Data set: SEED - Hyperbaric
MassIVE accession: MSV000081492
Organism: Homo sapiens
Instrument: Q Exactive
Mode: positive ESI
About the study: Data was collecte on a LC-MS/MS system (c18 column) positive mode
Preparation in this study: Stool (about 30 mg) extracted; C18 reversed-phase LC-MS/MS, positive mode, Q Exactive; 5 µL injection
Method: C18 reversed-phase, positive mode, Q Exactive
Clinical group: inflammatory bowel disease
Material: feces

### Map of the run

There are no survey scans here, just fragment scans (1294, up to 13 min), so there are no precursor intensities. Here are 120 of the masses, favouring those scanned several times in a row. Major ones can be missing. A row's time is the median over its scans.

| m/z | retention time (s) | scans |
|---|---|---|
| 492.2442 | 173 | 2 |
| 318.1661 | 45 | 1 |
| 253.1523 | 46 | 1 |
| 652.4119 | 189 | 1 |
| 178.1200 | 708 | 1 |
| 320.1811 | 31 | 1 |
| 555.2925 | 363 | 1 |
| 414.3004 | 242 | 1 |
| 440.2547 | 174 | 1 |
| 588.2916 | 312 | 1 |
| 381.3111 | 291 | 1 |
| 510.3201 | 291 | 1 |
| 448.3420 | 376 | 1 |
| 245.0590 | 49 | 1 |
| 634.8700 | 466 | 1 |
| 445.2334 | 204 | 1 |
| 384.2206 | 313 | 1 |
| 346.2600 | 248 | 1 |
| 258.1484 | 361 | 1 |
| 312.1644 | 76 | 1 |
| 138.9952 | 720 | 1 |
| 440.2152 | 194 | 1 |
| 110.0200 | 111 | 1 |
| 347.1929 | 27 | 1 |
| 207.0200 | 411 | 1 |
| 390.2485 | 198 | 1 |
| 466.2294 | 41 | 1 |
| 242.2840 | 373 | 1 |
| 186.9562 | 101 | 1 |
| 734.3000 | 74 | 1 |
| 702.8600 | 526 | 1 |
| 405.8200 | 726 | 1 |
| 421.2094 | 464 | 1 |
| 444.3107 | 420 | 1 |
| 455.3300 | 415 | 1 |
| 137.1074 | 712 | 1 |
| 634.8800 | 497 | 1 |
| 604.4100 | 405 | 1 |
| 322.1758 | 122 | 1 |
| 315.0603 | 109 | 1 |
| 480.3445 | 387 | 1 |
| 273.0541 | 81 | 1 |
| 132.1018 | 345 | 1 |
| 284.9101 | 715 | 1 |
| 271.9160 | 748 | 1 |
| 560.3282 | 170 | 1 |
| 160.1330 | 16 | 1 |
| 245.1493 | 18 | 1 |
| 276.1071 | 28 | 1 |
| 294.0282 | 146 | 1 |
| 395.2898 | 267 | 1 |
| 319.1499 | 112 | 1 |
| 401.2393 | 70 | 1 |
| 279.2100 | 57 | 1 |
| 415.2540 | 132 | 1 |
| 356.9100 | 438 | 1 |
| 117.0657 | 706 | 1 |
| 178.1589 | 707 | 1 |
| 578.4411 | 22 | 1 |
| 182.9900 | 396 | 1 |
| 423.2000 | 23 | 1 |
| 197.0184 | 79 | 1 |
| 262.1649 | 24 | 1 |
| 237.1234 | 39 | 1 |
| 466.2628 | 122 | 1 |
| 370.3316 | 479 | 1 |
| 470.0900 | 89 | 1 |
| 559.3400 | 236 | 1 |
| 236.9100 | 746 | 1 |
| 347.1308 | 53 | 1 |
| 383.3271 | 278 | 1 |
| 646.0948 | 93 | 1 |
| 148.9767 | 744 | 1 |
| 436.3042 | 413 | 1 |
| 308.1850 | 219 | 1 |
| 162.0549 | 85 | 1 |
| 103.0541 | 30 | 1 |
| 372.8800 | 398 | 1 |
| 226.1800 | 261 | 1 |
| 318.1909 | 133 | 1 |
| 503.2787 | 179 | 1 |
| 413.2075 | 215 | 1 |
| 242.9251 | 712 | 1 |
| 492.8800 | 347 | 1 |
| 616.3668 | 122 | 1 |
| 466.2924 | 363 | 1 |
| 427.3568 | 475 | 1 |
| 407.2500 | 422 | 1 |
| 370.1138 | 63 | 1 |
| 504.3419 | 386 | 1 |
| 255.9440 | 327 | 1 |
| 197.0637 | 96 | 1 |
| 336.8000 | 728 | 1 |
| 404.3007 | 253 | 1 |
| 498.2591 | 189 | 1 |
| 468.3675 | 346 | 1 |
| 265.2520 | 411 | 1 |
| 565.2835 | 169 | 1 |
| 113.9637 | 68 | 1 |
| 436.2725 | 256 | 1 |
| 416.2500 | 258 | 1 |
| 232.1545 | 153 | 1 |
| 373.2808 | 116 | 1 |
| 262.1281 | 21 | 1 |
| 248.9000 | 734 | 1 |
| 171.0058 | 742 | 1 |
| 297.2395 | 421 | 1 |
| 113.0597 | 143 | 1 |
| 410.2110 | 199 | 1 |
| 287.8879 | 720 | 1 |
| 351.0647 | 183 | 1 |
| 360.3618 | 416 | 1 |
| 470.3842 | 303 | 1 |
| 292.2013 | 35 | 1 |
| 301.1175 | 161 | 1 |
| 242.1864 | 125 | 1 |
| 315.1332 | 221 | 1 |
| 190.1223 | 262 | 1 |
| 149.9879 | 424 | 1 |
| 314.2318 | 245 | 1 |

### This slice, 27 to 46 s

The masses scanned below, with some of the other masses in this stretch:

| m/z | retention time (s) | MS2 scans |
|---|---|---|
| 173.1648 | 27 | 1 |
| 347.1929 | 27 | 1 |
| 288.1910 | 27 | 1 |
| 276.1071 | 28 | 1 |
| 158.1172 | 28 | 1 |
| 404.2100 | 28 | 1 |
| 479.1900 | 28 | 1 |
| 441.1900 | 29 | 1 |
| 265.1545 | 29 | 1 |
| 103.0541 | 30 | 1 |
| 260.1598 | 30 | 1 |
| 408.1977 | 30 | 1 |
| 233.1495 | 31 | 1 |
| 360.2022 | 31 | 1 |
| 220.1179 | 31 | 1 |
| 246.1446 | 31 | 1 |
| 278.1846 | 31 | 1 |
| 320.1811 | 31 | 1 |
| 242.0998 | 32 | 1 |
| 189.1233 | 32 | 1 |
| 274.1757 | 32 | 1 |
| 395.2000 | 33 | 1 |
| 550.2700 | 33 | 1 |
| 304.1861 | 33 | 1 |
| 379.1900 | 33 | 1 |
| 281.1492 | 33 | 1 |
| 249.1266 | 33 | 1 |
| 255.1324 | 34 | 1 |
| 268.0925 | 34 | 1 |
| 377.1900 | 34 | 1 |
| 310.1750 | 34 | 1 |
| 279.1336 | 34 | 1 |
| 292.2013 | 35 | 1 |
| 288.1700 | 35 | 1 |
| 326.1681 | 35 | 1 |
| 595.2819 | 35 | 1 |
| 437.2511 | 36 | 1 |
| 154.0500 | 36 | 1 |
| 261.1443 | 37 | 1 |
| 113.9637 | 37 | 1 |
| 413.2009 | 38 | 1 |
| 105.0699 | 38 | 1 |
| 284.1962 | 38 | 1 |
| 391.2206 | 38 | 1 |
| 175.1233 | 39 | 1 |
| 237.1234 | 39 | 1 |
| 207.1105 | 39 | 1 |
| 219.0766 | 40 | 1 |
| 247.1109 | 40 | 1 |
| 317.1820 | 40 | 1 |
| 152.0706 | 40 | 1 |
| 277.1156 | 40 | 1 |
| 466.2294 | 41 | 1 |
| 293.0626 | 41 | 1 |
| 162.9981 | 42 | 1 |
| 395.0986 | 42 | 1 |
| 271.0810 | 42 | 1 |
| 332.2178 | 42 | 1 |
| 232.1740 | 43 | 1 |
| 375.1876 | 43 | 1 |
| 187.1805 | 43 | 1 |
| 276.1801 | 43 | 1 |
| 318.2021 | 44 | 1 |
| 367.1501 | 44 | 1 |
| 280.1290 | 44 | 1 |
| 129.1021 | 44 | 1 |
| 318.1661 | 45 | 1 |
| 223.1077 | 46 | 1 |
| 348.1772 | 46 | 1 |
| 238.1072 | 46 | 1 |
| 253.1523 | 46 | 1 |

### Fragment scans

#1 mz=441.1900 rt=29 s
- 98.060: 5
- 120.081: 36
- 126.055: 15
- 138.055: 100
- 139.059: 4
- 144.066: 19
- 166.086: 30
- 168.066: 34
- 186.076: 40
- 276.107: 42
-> By mass alone: 168.066 C8H10NO3+, 144.066 C6H10NO3+, 138.055 C7H8NO2+, 126.055 C6H8NO2+, 120.081 C8H10N+. Commonly read as 120.081 (phenylalanine immonium), though other structures fit.

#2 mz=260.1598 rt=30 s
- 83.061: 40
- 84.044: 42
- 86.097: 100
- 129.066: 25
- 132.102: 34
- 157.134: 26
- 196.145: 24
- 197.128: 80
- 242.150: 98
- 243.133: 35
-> C11H22N3O4+; most likely C11H21N3O4 as [M+H]+. No structure assigned. Likely class: Carboxylic acids and derivatives.
Ranked candidates for C11H21N3O4 [M+H]+:
Gln-Ile, CCC(C)C(NC(=O)C(N)CCC(N)=O)C(=O)O (10%)
Gln-Leu, CC(C)CC(NC(=O)C(N)CCC(N)=O)C(=O)O (6%)
something else (84%)
Fragment ions:
m/z 83.061 C4H7N2+
m/z 84.044 C4H6NO+
m/z 86.097 C5H12N+
m/z 129.066 C5H9N2O2+
m/z 132.102 C6H14NO2+
m/z 157.134 C8H17N2O+
m/z 196.145 C10H18N3O+ loss of CH2O2 + H2O
m/z 197.128 C10H17N2O2+ loss of CH5NO2
m/z 242.150 C11H20N3O3+ loss of H2O
m/z 243.133 C11H19N2O4+ loss of NH3

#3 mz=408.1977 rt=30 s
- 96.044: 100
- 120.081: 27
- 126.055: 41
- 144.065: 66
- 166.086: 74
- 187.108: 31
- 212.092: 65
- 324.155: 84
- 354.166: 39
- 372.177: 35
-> C16H30N3O9+; most likely C16H29N3O9 as [M+H]+. No structure assigned.
Fragment ions:
m/z 96.044 C5H6NO+
m/z 120.081 C8H10N+
m/z 126.055 C6H8NO2+
m/z 144.065 C6H10NO3+
m/z 166.086 C9H12NO2+
m/z 187.108 C8H15N2O3+
m/z 212.092 C10H14NO4+
m/z 324.155 C15H22N3O5+
m/z 354.166 C16H24N3O6+ loss of 3 H2O
m/z 372.177 C16H26N3O7+ loss of 2 H2O

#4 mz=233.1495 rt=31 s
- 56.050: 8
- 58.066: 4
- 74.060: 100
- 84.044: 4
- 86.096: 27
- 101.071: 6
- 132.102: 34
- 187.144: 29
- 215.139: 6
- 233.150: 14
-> The ion is C10H21N2O4+. Likely class: Carboxylic acids and derivatives.
Fragment ions:
m/z 56.050 C3H6N+
m/z 74.060 C3H8NO+
m/z 86.096 C5H12N+
m/z 101.071 C4H9N2O+
m/z 132.102 C6H14NO2+
m/z 187.144 C9H19N2O2+ loss of CH2O2
m/z 215.139 C10H19N2O3+ loss of H2O
m/z 233.150 C10H21N2O4+ (precursor)

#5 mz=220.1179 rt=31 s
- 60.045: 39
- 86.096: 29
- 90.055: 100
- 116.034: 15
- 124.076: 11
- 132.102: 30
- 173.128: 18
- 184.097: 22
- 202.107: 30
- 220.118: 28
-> Formula C9H17NO5, ion [M+H]+. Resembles pantothenic acid (C(=O)(O)CCNC(=O)C(O)C(C)(C)CO) but not peak for peak; possibly an isomer. Compound class: Organic oxygen compounds > Organooxygen compounds.
Fragment ions:
m/z 86.096 C5H12N+
m/z 90.055 C3H8NO2+
m/z 116.034 C4H6NO3+
m/z 124.076 C7H10NO+
m/z 184.097 C9H14NO3+ loss of 2 H2O
m/z 202.107 C9H16NO4+ loss of H2O
m/z 220.118 C9H18NO5+ (precursor)

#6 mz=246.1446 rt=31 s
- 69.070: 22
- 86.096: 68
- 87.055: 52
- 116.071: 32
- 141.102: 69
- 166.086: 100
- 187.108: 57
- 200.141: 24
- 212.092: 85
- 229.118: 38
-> The ion is C10H20N3O4+. Likely class: Carboxylic acids and derivatives.
Fragment ions:
m/z 69.070 C5H9+
m/z 86.096 C5H12N+
m/z 87.055 C3H7N2O+
m/z 116.071 C5H10NO2+
m/z 141.102 C7H13N2O+
m/z 166.086 C9H12NO2+
m/z 187.108 C8H15N2O3+ loss of C2H5NO
m/z 229.118 C10H17N2O4+ loss of NH3

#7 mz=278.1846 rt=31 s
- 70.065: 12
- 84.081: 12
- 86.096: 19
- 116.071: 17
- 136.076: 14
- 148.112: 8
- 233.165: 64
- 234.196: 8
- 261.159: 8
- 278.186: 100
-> C15H24N3O2+; most likely C15H23N3O2 as [M+H]+. No structure assigned.
Fragment ions:
m/z 70.065 C4H8N+
m/z 84.081 C5H10N+
m/z 86.096 C5H12N+
m/z 116.071 C5H10NO2+
m/z 136.076 C8H10NO+
m/z 148.112 C10H14N+
m/z 233.165 C14H21N2O+ loss of CH3NO
m/z 234.196 C14H24N3+ loss of CO2
m/z 261.159 C15H21N2O2+ loss of NH3
m/z 278.186 C15H24N3O2+ (precursor)

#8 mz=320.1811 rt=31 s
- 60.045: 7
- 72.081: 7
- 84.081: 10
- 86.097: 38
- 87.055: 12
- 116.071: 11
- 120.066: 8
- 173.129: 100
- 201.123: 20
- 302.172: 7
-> C13H26N3O6+; most likely C13H25N3O6 as [M+H]+. No structure assigned.
Fragment ions:
m/z 60.045 C2H6NO+
m/z 72.081 C4H10N+
m/z 84.081 C5H10N+
m/z 86.097 C5H12N+
m/z 87.055 C3H7N2O+
m/z 116.071 C5H10NO2+
m/z 120.066 C4H10NO3+
m/z 173.129 C8H17N2O2+
m/z 201.123 C9H17N2O3+
m/z 302.172 C13H24N3O5+ loss of H2O

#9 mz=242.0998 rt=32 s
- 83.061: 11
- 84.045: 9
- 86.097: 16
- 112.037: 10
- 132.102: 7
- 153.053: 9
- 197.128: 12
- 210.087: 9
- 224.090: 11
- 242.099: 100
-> Appears at about the same time as scan 5, and the two masses fit one molecule, C9H17NO5, as [M+H]+ there and [M+Na]+ here. [M+Na]+ of C9H17NO5, probably pantothenic acid, CC(C)(CO)C(O)C(=O)NCCC(=O)O.
Ranked candidates for C9H17NO5 [M+Na]+:
pantothenic acid, CC(C)(CO)C(O)C(=O)NCCC(=O)O (73%)
something else (27%)
Fragment ions:
m/z 84.045 C4H6NO+
m/z 86.097 C5H12N+
m/z 112.037 C3H7NNaO2+
m/z 132.102 C6H14NO2+
m/z 153.053 C6H10NaO3+ loss of C3H7NO2
m/z 224.090 C9H15NNaO4+ loss of H2O
m/z 242.099 C9H17NNaO5+ (precursor)

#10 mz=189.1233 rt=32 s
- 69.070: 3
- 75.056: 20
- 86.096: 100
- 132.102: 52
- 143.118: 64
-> C8H17N2O3+; most likely C8H16N2O3 as [M+H]+. No structure assigned. Likely class: Carboxylic acids and derivatives.
Ranked candidates for C8H16N2O3 [M+H]+:
Gly-Ile, CCC(C)C(NC(=O)CN)C(=O)O (8%)
Gly-Leu, CC(C)CC(NC(=O)CN)C(=O)O (8%)
something else (84%)
Fragment ions:
m/z 75.056 C2H7N2O+
m/z 86.096 C5H12N+
m/z 132.102 C6H14NO2+ loss of C2H3NO
m/z 143.118 C7H15N2O+ loss of CH2O2

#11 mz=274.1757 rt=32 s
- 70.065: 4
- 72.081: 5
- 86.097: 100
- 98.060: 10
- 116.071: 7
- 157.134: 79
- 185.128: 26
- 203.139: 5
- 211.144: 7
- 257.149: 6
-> C12H24N3O4+; most likely C12H23N3O4 as [M+H]+. No structure assigned. Likely class: Polypeptides.
Ranked candidates for C12H23N3O4 [M+H]+:
Ile-Ala-Ala, CCC(C)C(N)C(=O)NC(C)C(=O)NC(C)C(=O)O (15%)
Leu-Ala-Ala, CC(C)CC(N)C(=O)NC(C)C(=O)NC(C)C(=O)O (11%)
something else (74%)
Fragment ions:
m/z 70.065 C4H8N+
m/z 72.081 C4H10N+
m/z 86.097 C5H12N+
m/z 98.060 C5H8NO+
m/z 116.071 C5H10NO2+
m/z 157.134 C8H17N2O+
m/z 185.128 C9H17N2O2+ loss of C3H7NO2
m/z 203.139 C9H19N2O3+ loss of C3H5NO
m/z 211.144 C11H19N2O2+ loss of CH5NO2
m/z 257.149 C12H21N2O4+ loss of NH3

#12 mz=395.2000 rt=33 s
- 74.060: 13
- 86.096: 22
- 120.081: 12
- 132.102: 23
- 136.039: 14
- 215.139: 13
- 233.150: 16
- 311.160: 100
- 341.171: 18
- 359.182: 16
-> C16H31N2O9+; most likely C16H30N2O9 as [M+H]+. No structure assigned. Likely class: Carboxylic acids and derivatives.
Fragment ions:
m/z 74.060 C3H8NO+
m/z 86.096 C5H12N+
m/z 120.081 C8H10N+
m/z 132.102 C6H14NO2+
m/z 136.039 C7H6NO2+
m/z 215.139 C10H19N2O3+
m/z 233.150 C10H21N2O4+
m/z 311.160 C15H23N2O5+
m/z 341.171 C16H25N2O6+ loss of 3 H2O
m/z 359.182 C16H27N2O7+ loss of 2 H2O

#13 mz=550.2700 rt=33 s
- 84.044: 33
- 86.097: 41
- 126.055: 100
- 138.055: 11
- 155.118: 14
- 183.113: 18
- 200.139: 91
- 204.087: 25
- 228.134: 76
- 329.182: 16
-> C22H40N5O11+; most likely C22H39N5O11 as [M+H]+. No structure assigned.
Ranked candidates for C22H39N5O11 [M+H]+:
CCC(C)C(NC(=O)C(N)CC(=O)NC1OC(CO)C(O)C(O)C1NC(C)=O)C(=O)NC(C(=O)O)C(C)O (in silico) (8%)
CCC(C)C(NC(=O)C(N)CC(N)=O)C(=O)NC(C(=O)O)C(C)OC1OC(CO)C(O)C(O)C1NC(C)=O (in silico) (3%)
something else (89%)
Fragment ions:
m/z 84.044 C4H6NO+
m/z 86.097 C5H12N+
m/z 126.055 C6H8NO2+
m/z 138.055 C7H8NO2+
m/z 155.118 C8H15N2O+
m/z 183.113 C9H15N2O2+
m/z 200.139 C9H18N3O2+
m/z 204.087 C8H14NO5+
m/z 228.134 C10H18N3O3+
m/z 329.182 C14H25N4O5+

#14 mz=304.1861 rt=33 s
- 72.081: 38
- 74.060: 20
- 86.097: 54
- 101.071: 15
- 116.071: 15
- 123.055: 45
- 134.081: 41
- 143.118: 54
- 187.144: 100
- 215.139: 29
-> C13H26N3O5+; most likely C13H25N3O5 as [M+H]+. No structure assigned.
Fragment ions:
m/z 72.081 C4H10N+
m/z 74.060 C3H8NO+
m/z 86.097 C5H12N+
m/z 101.071 C4H9N2O+
m/z 116.071 C5H10NO2+
m/z 123.055 C6H7N2O+
m/z 134.081 C5H12NO3+
m/z 143.118 C7H15N2O+
m/z 187.144 C9H19N2O2+
m/z 215.139 C10H19N2O3+ loss of C3H7NO2

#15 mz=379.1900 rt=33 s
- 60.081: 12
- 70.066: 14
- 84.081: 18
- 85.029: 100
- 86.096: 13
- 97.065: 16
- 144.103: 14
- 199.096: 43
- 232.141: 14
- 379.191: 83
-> By mass alone: 97.065 C6H9O+, 86.096 C5H12N+, 85.029 C4H5O2+, 84.081 C5H10N+, 70.066 C4H8N+, 60.081 C3H10N+. Commonly read as 85.029 (the acylcarnitine marker), 84.081 (lysine or pipecolate immonium), though other structures fit.

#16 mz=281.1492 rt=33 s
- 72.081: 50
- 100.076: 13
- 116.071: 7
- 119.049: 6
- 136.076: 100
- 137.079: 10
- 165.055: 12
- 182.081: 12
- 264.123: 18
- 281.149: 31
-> [M+H]+ of C14H20N2O4; a weak lead is Val-Tyr, CC(C)C(N)C(=O)NC(Cc1ccc(O)cc1)C(=O)O or something close to it. Likely class: Carboxylic acids and derivatives.
Ranked candidates for C14H20N2O4 [M+H]+:
Val-Tyr, CC(C)C(N)C(=O)NC(Cc1ccc(O)cc1)C(=O)O (22%)
Tyrosyl-Valine, CC(C)C(NC(=O)C(N)Cc1ccc(O)cc1)C(=O)O (5%)
something else (73%)
Fragment ions:
m/z 72.081 C4H10N+
m/z 100.076 C5H10NO+
m/z 116.071 C5H10NO2+
m/z 119.049 C8H7O+
m/z 136.076 C8H10NO+
m/z 165.055 C9H9O3+
m/z 182.081 C9H12NO3+ loss of C5H9NO
m/z 264.123 C14H18NO4+ loss of NH3
m/z 281.149 C14H21N2O4+ (precursor)

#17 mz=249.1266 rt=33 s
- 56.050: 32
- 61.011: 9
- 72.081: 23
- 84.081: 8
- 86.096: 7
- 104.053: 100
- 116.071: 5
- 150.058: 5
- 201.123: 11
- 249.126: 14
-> C10H20N2O3S, seen as [M+H]+. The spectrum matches met-val, CSCCC(N)C(=O)NC(C(=O)O)C(C)C (MSI level 2). Compound class: Organic acids and derivatives / Carboxylic acids and derivatives.
Fragment ions:
m/z 56.050 C3H6N+
m/z 61.011 C2H5S+
m/z 72.081 C4H10N+ valine immonium
m/z 84.081 C5H10N+
m/z 86.096 C5H12N+
m/z 104.053 C4H10NS+ (*C(N)CCSC)
m/z 116.071 C5H10NO2+ (*NC(C(=O)O)C(C)C)
m/z 201.123 C9H17N2O3+ loss of CH4S
m/z 249.126 C10H21N2O3S+ (precursor)

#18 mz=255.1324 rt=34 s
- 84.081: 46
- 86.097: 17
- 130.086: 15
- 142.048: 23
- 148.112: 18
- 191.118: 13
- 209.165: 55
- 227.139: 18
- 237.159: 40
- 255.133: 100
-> Tentative composition C10H20N2NaO4+. A better scan would help confirm this.

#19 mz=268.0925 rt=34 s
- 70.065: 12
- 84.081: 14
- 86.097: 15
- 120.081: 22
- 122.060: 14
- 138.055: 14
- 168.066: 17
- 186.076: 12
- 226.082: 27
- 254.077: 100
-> C11H14N3O5+; most likely C11H13N3O5 as [M+H]+. No structure assigned.
Fragment ions:
m/z 70.065 C4H8N+
m/z 84.081 C5H10N+
m/z 120.081 C8H10N+
m/z 122.060 C7H8NO+
m/z 138.055 C7H8NO2+
m/z 168.066 C8H10NO3+
m/z 186.076 C8H12NO4+ loss of C3H2N2O
m/z 226.082 C9H12N3O4+ loss of C2H2O
m/z 254.077 C10H12N3O5+ loss of CH2

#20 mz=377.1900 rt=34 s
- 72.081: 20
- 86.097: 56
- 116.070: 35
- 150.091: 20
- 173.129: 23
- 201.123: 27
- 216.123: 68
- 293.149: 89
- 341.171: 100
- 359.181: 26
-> Comes out with scan 12, and the two masses fit one molecule, C16H30N2O9, as [M+H]+ there and [M+H-H2O]+ here. The ion is then C16H29N2O8+.
Fragment ions:
m/z 72.081 C4H10N+
m/z 86.097 C5H12N+
m/z 116.070 C5H10NO2+
m/z 150.091 C9H12NO+
m/z 173.129 C8H17N2O2+
m/z 201.123 C9H17N2O3+
m/z 216.123 C10H18NO4+
m/z 293.149 C15H21N2O4+
m/z 341.171 C16H25N2O6+ loss of 2 H2O
m/z 359.181 C16H27N2O7+ loss of H2O

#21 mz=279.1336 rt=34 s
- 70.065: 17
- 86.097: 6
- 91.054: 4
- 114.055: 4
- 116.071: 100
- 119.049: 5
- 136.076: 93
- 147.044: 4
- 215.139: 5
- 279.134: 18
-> [M+H]+ of tyrosyl-proline (C14H18N2O4); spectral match. NC(Cc1ccc(O)cc1)C(=O)N1CCCC1C(=O)O. (Organic acids and derivatives > Carboxylic acids and derivatives).
Fragment ions:
m/z 70.065 C4H8N+ pyrrolinium (proline/pyrrolidine immonium)
m/z 86.097 C5H12N+
m/z 91.054 C7H7+ benzyl/tropylium
m/z 114.055 C5H8NO2+ (*N1CCCC1C(=O)O)
m/z 116.071 C5H10NO2+ (*N1CCCC1C(=O)O)
m/z 119.049 C8H7O+
m/z 136.076 C8H10NO+ tyrosine immonium
m/z 147.044 C9H7O2+
m/z 279.134 C14H19N2O4+ (precursor)

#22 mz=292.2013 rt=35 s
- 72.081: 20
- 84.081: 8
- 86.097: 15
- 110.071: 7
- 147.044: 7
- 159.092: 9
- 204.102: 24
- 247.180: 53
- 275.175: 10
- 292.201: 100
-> Precursor ion composition C16H26N3O2+; no structure assigned.
Fragment ions:
m/z 72.081 C4H10N+
m/z 84.081 C5H10N+
m/z 86.097 C5H12N+
m/z 110.071 C5H8N3+
m/z 147.044 C9H7O2+
m/z 159.092 C10H11N2+
m/z 204.102 C12H14NO2+ loss of C4H12N2
m/z 247.180 C15H23N2O+ loss of CH3NO
m/z 275.175 C16H23N2O2+ loss of NH3
m/z 292.201 C16H26N3O2+ (precursor)

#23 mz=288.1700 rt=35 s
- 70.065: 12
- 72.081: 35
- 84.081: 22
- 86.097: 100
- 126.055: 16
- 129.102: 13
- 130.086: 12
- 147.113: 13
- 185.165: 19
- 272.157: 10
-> By mass alone: 147.113 C6H15N2O2+, 130.086 C6H12NO2+, 129.102 C6H13N2O+, 126.055 C6H8NO2+, 86.097 C5H12N+, 84.081 C5H10N+, 72.081 C4H10N+, 70.065 C4H8N+. Commonly read as 86.097 (leucine or isoleucine immonium), 84.081 (lysine or pipecolate immonium), though other structures fit. Ranked ion formulas (unconfirmed): C16H22N3O2+ 0.22.

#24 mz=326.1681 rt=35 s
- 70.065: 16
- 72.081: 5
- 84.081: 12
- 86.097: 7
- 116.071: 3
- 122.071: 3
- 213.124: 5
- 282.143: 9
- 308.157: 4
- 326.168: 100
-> Comes out with scan 14, and the two masses fit one molecule, C13H25N3O5, as [M+H]+ there and [M+Na]+ here. So this ion is probably C13H25N3NaO5+.
Fragment ions:
m/z 70.065 C4H8N+
m/z 72.081 C4H10N+
m/z 84.081 C5H10N+
m/z 86.097 C5H12N+
m/z 116.071 C5H10NO2+
m/z 122.071 C6H8N3+
m/z 213.124 C10H17N2O3+
m/z 282.143 C11H21N3NaO4+ loss of C2H4O
m/z 326.168 C13H25N3NaO5+ (precursor)

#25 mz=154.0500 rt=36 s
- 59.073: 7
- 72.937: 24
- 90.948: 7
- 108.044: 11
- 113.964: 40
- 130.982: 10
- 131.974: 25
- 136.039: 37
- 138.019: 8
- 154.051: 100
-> The ion is C7H8NO3+.

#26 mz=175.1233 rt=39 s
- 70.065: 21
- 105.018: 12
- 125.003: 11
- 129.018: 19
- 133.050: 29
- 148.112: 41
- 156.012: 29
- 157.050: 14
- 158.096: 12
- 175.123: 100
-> Tentative composition C11H15N2+. Possibly formed in the source.

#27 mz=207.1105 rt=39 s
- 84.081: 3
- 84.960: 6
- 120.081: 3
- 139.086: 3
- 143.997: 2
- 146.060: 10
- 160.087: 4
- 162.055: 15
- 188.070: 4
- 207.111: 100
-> The ion is C9H16N2NaO2+. This ion alone may not settle the call.

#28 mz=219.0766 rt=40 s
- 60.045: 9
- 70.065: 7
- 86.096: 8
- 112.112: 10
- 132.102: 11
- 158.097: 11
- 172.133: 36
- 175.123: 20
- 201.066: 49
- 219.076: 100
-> C11H11N2O3+; most likely C11H10N2O3 as [M+H]+. No structure assigned.

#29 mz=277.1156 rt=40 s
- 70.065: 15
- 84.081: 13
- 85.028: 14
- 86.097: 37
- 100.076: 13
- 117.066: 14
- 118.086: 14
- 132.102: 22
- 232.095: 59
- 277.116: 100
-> Likely metal adduct ion.

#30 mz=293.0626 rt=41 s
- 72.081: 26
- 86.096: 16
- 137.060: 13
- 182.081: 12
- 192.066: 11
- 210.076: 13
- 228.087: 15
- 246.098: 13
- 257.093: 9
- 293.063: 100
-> By mass alone: 137.060 C8H9O2+, 86.096 C5H12N+, 72.081 C4H10N+. Commonly read as 86.096 (leucine or isoleucine immonium), though other structures fit.

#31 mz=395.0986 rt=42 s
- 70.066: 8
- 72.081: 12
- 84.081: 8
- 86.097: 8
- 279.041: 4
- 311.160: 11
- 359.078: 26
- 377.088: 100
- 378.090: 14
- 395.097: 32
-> Tentative composition C19H15N4O6+.
Fragment ions:
m/z 359.078 C19H11N4O4+ loss of 2 H2O
m/z 377.088 C19H13N4O5+ loss of H2O
m/z 395.097 C19H15N4O6+ (precursor)

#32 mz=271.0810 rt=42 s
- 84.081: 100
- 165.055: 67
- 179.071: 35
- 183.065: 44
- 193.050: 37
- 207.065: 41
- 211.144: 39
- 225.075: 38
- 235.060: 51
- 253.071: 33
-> Mass differences fit H2O to 253.071, 2 H2O to 235.060, CH2O2 to 225.075, CH2O2 + H2O to 207.065. By mass alone: 84.081 C5H10N+. Commonly read as 84.081 (lysine or pipecolate immonium), though other structures fit.

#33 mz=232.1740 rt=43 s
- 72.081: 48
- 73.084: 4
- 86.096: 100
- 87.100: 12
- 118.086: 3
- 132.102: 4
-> By mass alone: 86.096 C5H12N+, 72.081 C4H10N+. Commonly read as 86.096 (leucine or isoleucine immonium), though other structures fit.

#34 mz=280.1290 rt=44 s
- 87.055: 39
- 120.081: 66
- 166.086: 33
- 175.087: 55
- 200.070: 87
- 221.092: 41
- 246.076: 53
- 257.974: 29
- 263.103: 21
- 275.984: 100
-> Likely asparaginyl-phenylalanine, NC(=O)CC(N)C(=O)NC(Cc1ccccc1)C(=O)O or a close isomer (C13H17N3O4, [M+H]+). Likely class: Carboxylic acids and derivatives.
Fragment ions:
m/z 87.055 C3H7N2O+
m/z 120.081 C8H10N+
m/z 166.086 C9H12NO2+
m/z 175.087 C10H11N2O+
m/z 200.070 C12H10NO2+
m/z 221.092 C11H13N2O3+ loss of C2H5NO
m/z 263.103 C13H15N2O4+ loss of NH3

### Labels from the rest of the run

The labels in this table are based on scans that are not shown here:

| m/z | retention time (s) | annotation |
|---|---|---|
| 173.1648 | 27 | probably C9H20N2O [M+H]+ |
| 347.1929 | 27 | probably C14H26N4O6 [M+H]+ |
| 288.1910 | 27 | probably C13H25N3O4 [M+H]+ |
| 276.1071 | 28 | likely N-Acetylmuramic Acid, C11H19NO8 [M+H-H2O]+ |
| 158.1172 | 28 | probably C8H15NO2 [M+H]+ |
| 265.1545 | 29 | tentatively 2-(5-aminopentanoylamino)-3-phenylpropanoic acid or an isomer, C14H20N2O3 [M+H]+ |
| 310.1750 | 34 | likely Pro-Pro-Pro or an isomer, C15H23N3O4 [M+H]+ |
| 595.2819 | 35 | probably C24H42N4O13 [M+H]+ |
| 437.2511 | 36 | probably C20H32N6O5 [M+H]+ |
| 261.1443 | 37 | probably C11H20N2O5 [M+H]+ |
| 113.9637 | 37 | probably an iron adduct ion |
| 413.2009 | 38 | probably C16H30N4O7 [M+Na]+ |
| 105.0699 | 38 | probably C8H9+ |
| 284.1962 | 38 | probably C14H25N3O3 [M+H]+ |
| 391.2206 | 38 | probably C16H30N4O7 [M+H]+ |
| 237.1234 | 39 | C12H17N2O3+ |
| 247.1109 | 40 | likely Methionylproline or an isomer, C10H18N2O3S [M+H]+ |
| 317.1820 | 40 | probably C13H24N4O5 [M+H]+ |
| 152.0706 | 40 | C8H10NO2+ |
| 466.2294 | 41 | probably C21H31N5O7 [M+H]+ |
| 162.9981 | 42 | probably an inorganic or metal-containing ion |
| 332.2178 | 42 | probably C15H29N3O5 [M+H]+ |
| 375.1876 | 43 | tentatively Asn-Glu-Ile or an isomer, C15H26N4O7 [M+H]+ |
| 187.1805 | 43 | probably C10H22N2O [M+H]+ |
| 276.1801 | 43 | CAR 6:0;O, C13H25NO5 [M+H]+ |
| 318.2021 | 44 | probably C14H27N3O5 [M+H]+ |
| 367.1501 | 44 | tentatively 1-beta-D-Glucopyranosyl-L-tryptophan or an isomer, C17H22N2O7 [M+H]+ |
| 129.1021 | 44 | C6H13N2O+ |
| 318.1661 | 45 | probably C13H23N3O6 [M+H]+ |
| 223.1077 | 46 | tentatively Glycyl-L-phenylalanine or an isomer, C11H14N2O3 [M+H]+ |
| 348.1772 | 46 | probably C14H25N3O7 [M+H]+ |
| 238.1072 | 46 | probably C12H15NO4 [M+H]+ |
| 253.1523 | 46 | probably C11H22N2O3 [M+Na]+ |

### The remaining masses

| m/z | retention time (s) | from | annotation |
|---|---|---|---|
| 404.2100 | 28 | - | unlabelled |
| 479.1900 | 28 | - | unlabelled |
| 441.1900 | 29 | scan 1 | unlabelled |
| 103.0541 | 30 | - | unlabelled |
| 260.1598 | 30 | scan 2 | probably C11H21N3O4 [M+H]+ |
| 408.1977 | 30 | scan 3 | probably C16H29N3O9 [M+H]+ |
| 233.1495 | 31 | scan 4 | C10H21N2O4+ |
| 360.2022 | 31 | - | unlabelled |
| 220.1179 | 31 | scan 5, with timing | probably [M+H]+ of the molecule that gives 242.0998 (likely pantothenic acid) |
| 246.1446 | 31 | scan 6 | C10H20N3O4+ |
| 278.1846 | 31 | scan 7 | probably C15H23N3O2 [M+H]+ |
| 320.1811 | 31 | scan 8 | probably C13H25N3O6 [M+H]+ |
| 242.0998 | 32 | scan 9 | likely pantothenic acid, C9H17NO5 [M+Na]+ |
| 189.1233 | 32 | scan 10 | probably C8H16N2O3 [M+H]+ |
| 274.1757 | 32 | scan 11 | probably C12H23N3O4 [M+H]+ |
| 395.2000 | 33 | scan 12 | probably C16H30N2O9 [M+H]+ |
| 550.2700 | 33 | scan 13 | probably C22H39N5O11 [M+H]+ |
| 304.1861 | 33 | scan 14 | probably C13H25N3O5 [M+H]+ |
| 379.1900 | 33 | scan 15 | unlabelled |
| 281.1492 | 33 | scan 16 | tentatively Val-Tyr or an isomer, C14H20N2O4 [M+H]+ |
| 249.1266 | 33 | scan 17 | putatively met-val, C10H20N2O3S [M+H]+ |
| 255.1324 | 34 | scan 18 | tentatively C10H20N2NaO4+ |
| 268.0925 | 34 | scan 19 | probably C11H13N3O5 [M+H]+ |
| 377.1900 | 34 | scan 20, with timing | probably [M+H-H2O]+ of the molecule that gives 395.2000 (C16H30N2O9) |
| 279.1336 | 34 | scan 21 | putatively tyrosyl-proline, C14H18N2O4 [M+H]+ |
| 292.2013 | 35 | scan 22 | C16H26N3O2+ |
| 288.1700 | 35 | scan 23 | unlabelled |
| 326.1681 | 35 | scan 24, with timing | probably [M+Na]+ of the molecule that gives 304.1861 (C13H25N3O5) |
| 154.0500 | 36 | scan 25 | probably C7H8NO3+ |
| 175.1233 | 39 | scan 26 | tentatively C11H15N2+ |
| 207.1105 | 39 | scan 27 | probably C9H16N2NaO2+ |
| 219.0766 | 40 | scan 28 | probably C11H10N2O3 [M+H]+ |
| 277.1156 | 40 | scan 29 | probably a metal adduct ion |
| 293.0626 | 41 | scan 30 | unlabelled |
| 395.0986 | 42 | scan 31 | tentatively C19H15N4O6+ |
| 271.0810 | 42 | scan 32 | unlabelled |
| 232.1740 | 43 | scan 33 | unlabelled |
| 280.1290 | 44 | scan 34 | likely asparaginyl-phenylalanine or an isomer, C13H17N3O4 [M+H]+ |

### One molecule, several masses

- At 32 s, 2 masses probably come from one molecule, likely pantothenic acid (C9H17NO5): 242.0998 [M+Na]+ and 220.1179 [M+H]+.
- At 33 s, 2 masses probably come from one molecule, C16H30N2O9: 395.2000 [M+H]+ and 377.1900 [M+H-H2O]+.
- At 33 s, 2 masses probably come from one molecule, C13H25N3O5: 304.1861 [M+H]+ and 326.1681 [M+Na]+.